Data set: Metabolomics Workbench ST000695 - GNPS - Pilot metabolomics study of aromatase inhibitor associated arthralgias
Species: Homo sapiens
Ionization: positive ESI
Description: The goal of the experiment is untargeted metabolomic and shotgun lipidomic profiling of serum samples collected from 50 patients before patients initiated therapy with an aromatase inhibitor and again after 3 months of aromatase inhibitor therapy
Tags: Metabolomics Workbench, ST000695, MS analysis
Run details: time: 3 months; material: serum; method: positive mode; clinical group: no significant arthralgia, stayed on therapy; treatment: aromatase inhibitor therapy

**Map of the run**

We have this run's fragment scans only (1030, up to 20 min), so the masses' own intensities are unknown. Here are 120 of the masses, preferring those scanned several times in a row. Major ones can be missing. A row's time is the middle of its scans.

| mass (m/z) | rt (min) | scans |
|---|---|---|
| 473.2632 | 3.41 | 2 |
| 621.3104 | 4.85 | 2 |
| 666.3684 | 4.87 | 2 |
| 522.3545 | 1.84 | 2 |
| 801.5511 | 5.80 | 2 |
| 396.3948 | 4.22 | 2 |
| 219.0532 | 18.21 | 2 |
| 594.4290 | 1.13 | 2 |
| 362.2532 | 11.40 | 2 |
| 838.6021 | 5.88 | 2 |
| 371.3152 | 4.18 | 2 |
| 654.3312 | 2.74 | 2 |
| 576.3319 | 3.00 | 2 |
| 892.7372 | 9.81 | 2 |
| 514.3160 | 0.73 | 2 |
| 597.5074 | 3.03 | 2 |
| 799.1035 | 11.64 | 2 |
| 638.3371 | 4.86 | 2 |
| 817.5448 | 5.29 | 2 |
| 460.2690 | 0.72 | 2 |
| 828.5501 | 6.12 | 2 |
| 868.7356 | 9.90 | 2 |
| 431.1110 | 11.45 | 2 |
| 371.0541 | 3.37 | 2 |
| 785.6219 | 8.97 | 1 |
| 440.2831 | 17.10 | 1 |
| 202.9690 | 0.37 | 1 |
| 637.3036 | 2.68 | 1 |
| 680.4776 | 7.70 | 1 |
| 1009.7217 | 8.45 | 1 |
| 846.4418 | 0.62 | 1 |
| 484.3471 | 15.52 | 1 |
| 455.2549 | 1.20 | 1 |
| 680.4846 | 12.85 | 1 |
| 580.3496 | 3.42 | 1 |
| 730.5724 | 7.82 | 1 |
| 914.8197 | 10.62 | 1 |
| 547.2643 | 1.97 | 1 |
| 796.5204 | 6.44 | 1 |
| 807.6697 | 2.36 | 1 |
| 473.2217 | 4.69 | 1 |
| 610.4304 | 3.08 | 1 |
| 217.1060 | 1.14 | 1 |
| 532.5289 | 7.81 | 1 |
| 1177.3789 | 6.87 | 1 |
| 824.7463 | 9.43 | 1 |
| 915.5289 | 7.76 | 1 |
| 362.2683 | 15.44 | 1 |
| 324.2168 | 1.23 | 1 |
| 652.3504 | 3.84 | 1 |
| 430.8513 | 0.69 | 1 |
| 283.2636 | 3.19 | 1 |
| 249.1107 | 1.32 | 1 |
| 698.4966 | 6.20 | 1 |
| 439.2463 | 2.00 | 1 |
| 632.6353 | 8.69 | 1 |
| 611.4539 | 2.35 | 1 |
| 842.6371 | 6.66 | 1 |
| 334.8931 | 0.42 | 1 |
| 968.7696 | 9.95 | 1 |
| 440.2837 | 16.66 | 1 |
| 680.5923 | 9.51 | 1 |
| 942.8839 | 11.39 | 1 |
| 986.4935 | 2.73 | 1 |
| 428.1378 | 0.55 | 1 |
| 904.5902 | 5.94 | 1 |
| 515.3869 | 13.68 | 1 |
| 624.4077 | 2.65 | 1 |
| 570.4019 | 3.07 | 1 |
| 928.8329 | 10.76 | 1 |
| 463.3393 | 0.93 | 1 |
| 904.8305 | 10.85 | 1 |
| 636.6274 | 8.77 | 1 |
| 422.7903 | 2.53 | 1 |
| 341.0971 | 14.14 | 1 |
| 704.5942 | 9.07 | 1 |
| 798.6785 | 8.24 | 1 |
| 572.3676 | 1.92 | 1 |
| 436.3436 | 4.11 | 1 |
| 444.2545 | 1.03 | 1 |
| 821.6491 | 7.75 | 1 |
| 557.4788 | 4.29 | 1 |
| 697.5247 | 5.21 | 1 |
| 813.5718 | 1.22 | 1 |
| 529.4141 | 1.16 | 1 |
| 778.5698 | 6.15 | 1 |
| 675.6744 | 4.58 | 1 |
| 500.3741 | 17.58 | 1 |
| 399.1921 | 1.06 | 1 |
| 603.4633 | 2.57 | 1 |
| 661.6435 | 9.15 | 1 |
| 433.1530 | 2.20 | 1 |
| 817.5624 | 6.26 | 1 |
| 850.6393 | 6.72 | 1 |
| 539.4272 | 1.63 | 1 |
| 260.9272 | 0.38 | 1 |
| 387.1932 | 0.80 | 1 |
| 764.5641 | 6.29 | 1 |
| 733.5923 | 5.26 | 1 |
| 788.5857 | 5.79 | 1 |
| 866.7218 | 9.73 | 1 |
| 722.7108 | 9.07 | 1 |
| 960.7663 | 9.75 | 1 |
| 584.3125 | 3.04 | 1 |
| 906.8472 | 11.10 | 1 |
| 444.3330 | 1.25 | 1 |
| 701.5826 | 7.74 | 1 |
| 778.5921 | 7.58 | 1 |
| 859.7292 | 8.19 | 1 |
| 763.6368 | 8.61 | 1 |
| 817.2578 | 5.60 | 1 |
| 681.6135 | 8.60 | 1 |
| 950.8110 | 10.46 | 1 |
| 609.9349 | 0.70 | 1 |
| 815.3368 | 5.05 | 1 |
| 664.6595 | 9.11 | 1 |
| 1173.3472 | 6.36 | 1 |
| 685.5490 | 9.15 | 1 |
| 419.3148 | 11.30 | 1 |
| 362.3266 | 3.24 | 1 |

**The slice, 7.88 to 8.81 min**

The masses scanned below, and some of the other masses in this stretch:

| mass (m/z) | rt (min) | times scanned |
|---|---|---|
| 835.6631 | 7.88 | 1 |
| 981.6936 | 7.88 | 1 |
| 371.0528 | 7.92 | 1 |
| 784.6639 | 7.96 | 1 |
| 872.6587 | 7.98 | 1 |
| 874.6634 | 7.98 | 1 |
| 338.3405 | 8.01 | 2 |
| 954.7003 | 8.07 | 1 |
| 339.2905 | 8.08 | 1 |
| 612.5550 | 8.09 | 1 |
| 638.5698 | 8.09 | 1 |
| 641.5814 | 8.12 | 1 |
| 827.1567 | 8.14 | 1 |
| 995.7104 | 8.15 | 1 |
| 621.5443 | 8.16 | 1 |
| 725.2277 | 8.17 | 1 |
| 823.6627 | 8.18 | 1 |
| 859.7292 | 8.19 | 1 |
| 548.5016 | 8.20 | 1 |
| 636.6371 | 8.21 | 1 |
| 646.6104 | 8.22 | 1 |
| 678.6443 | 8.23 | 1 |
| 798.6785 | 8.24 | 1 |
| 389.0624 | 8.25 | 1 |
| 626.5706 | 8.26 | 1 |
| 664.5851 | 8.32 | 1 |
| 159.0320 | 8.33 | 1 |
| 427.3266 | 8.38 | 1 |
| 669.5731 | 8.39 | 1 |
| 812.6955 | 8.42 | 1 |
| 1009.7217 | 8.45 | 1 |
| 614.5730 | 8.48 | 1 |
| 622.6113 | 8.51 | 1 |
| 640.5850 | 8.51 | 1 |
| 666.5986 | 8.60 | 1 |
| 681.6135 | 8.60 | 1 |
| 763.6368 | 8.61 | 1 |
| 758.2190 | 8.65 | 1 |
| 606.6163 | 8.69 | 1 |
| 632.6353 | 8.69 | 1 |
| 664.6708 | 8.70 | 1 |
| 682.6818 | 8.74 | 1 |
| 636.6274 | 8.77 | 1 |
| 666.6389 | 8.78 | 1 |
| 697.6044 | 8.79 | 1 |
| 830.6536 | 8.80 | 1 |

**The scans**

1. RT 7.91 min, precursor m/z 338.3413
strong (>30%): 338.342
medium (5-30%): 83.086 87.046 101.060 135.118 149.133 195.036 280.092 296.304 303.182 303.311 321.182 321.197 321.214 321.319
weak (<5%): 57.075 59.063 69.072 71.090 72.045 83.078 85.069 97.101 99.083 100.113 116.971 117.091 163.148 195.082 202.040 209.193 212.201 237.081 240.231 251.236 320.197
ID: Ion formula probably C22H44NO+. A better scan would help confirm this.

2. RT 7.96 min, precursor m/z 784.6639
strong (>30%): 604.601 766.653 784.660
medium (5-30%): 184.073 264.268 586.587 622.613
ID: Ion C46H90NO8+, likely [M+H]+ of C46H89NO8; structure open. Likely class: Sphingolipids.
Fragment ions:
  m/z 264.268 C18H34N+
  m/z 604.601 C40H78NO2+
  m/z 622.613 C40H80NO3+
  m/z 766.653 C46H88NO7+ (H2O lost)
  m/z 784.660 C46H90NO8+ precursor

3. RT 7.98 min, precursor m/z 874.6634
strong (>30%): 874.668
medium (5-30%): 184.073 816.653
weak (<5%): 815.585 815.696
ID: [M+H]+ of PC O-44:7, C52H92NO7P (rule-based lipid annotation).
Fragment ions:
  m/z 184.073 C5H15NO4P+
  m/z 874.668 C52H93NO7P+ precursor

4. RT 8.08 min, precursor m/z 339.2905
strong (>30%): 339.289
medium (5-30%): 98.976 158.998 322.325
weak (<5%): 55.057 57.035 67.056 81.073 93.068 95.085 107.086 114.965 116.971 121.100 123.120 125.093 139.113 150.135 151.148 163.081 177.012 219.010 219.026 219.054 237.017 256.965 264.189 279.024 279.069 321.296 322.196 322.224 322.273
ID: Composition C21H39O3+; not identified further. May be an in-source fragment.

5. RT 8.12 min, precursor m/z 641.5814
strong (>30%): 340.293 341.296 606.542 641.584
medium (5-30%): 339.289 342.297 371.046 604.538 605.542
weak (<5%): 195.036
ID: Ion formula probably C41H78NaO3+. Another ion of the same compound would help confirm this.

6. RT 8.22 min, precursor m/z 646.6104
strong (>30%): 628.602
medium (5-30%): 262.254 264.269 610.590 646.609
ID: Ion C42H80NO3+, likely [M+H]+ of C42H79NO3; structure open. Likely class: Sphingolipids.
Fragment ions:
  m/z 262.254 C18H32N+
  m/z 264.269 C18H34N+
  m/z 610.590 C42H76NO+ (2 H2O lost)
  m/z 628.602 C42H78NO2+ (H2O lost)
  m/z 646.609 C42H80NO3+ precursor

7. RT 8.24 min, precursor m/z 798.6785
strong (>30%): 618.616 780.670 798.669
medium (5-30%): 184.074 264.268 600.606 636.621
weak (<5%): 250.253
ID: Formula only (level 4): C47H91NO8, [M+H]+.
Fragment ions:
  m/z 250.253 C17H32N+
  m/z 264.268 C18H34N+
  m/z 600.606 C41H78NO+
  m/z 618.616 C41H80NO2+
  m/z 780.670 C47H90NO7+ (H2O lost)

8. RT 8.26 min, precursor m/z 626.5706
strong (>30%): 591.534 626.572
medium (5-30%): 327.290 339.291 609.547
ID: The fragments point to diacylglycerol: DG 17:0_18:1, C38H72O5, [M+NH4]+.
Fragment ions:
  m/z 327.290 C20H39O3+
  m/z 339.291 C21H39O3+
  m/z 591.534 C38H71O4+ (H2O + NH3 lost)
  m/z 609.547 C38H73O5+ (NH3 lost)
  m/z 626.572 C38H76NO5+ precursor

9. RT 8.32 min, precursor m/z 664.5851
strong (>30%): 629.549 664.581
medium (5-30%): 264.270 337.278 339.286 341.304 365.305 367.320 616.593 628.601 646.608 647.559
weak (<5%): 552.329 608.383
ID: Tentative: DG 38:3 (C41H74O5, [M+NH4]+). Belongs to diacylglycerol.
Fragment ions:
  m/z 365.305 C23H41O3+
  m/z 367.320 C23H43O3+
  m/z 629.549 C41H73O4+ (H2O + NH3 lost)
  m/z 647.559 C41H75O5+ (NH3 lost)
  m/z 664.581 C41H78NO5+ precursor

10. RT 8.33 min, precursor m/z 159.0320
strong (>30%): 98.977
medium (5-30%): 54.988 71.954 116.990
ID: Likely inorganic or metal-containing ion.

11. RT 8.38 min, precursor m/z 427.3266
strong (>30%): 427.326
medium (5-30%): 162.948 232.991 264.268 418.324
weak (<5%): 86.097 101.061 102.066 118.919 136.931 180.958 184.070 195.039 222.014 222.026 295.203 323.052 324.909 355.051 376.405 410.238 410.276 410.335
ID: Small ions: 101.061 C5H9O2+, 86.097 C5H12N+.

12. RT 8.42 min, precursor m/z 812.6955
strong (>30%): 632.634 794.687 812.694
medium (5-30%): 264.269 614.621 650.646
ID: Ion C48H94NO8+, likely [M+H]+ of C48H93NO8; structure open. Likely class: Sphingolipids.
Fragment ions:
  m/z 264.269 C18H34N+
  m/z 614.621 C42H80NO+
  m/z 632.634 C42H82NO2+
  m/z 650.646 C42H84NO3+
  m/z 794.687 C48H92NO7+ (H2O lost)
  m/z 812.694 C48H94NO8+ precursor

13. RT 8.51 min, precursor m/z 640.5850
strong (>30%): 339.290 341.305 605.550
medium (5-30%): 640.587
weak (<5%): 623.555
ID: Lipid: DG 18:0_18:1 (C39H74O5, [M+NH4]+).
Fragment ions:
  m/z 339.290 C21H39O3+
  m/z 341.305 C21H41O3+
  m/z 605.550 C39H73O4+ (H2O + NH3 lost)
  m/z 640.587 C39H78NO5+ precursor

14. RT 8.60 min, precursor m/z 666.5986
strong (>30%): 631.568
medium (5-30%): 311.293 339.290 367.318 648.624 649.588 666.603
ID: DG 18:1_20:1, C41H76O5, [M+NH4]+; diacylglycerol by its class-specific fragments.
Fragment ions:
  m/z 339.290 C21H39O3+
  m/z 631.568 C41H75O4+ (H2O + NH3 lost)
  m/z 666.603 C41H80NO5+ precursor

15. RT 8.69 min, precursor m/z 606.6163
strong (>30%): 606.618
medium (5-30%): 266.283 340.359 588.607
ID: Composition C40H80NO2+; not identified further. Likely class: Sphingolipids.
Fragment ions:
  m/z 266.283 C18H36N+
  m/z 340.359 C22H46NO+
  m/z 588.607 C40H78NO+ (H2O lost)
  m/z 606.618 C40H80NO2+ precursor

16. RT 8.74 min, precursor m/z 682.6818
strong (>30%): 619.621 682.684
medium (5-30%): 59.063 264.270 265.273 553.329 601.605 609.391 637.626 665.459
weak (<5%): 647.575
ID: Mass differences fit C2H7N to 637.626. Candidate ion formulas, none certain: C47H88NO+ 0.41.

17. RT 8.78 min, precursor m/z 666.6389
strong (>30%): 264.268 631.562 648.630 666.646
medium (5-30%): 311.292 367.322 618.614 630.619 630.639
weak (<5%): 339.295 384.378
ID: Lipid Cer 42:1;O3 (C42H83NO4, [M+H]+); chains and positions are not fixed.
Fragment ions:
  m/z 264.268 C18H34N+
  m/z 367.322 C23H43O3+
  m/z 630.619 C42H80NO2+ (2 H2O lost)
  m/z 648.630 C42H82NO3+ (H2O lost)
  m/z 666.646 C42H84NO4+ precursor

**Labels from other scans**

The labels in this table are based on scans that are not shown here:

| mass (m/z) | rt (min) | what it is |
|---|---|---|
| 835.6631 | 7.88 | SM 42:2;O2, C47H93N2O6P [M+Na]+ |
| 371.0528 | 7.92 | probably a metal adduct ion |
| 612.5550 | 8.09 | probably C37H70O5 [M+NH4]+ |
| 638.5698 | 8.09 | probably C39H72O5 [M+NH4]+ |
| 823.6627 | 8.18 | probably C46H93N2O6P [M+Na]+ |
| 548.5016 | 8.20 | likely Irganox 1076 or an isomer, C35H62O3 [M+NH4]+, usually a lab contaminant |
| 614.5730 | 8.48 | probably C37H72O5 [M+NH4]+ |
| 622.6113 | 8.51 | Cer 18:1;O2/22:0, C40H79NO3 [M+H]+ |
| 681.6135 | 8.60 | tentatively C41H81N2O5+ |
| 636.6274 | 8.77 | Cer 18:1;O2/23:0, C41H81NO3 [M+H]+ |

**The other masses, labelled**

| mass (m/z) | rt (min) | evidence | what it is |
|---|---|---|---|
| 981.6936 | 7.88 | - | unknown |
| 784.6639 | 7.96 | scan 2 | probably C46H89NO8 [M+H]+ |
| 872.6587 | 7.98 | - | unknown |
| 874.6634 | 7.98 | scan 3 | PC O-44:7, C52H92NO7P [M+H]+ |
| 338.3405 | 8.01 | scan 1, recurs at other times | tentatively C22H44NO+ (perhaps background, or a peak's tail) |
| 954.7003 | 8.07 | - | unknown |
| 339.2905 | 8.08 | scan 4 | probably C21H39O3+ |
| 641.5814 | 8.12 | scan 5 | tentatively C41H78NaO3+ |
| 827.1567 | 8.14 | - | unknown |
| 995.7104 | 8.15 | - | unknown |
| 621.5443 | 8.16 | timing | probably [M+H]+ of the molecule that gives 638.5698 (C39H72O5) |
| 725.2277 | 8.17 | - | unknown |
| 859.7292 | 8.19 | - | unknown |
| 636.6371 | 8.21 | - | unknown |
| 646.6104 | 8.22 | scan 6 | probably C42H79NO3 [M+H]+ |
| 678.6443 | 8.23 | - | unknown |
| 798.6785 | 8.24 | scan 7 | probably C47H91NO8 [M+H]+ |
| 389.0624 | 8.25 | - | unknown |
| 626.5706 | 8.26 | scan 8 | DG 17:0_18:1, C38H72O5 [M+NH4]+ |
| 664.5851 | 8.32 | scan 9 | tentatively DG 38:3 or an isomer, C41H74O5 [M+NH4]+ |
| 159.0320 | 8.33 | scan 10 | probably an inorganic or metal-containing ion |
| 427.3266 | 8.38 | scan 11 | unknown |
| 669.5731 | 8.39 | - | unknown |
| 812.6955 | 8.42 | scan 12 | probably C48H93NO8 [M+H]+ |
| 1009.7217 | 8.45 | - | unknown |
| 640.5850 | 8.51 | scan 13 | DG 18:0_18:1, C39H74O5 [M+NH4]+ |
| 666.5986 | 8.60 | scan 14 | DG 18:1_20:1, C41H76O5 [M+NH4]+ |
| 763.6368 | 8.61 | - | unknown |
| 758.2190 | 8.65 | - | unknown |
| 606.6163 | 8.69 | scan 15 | C40H80NO2+ |
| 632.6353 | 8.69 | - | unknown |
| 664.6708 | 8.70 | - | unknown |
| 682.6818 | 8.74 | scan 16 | unknown |
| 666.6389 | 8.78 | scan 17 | Cer 42:1;O3, C42H83NO4 [M+H]+ |
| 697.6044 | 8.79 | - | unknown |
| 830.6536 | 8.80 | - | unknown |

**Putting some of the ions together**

- At 8.09 min, 2 masses probably come from one molecule, C39H72O5: 638.5698 [M+NH4]+ and 621.5443 [M+H]+.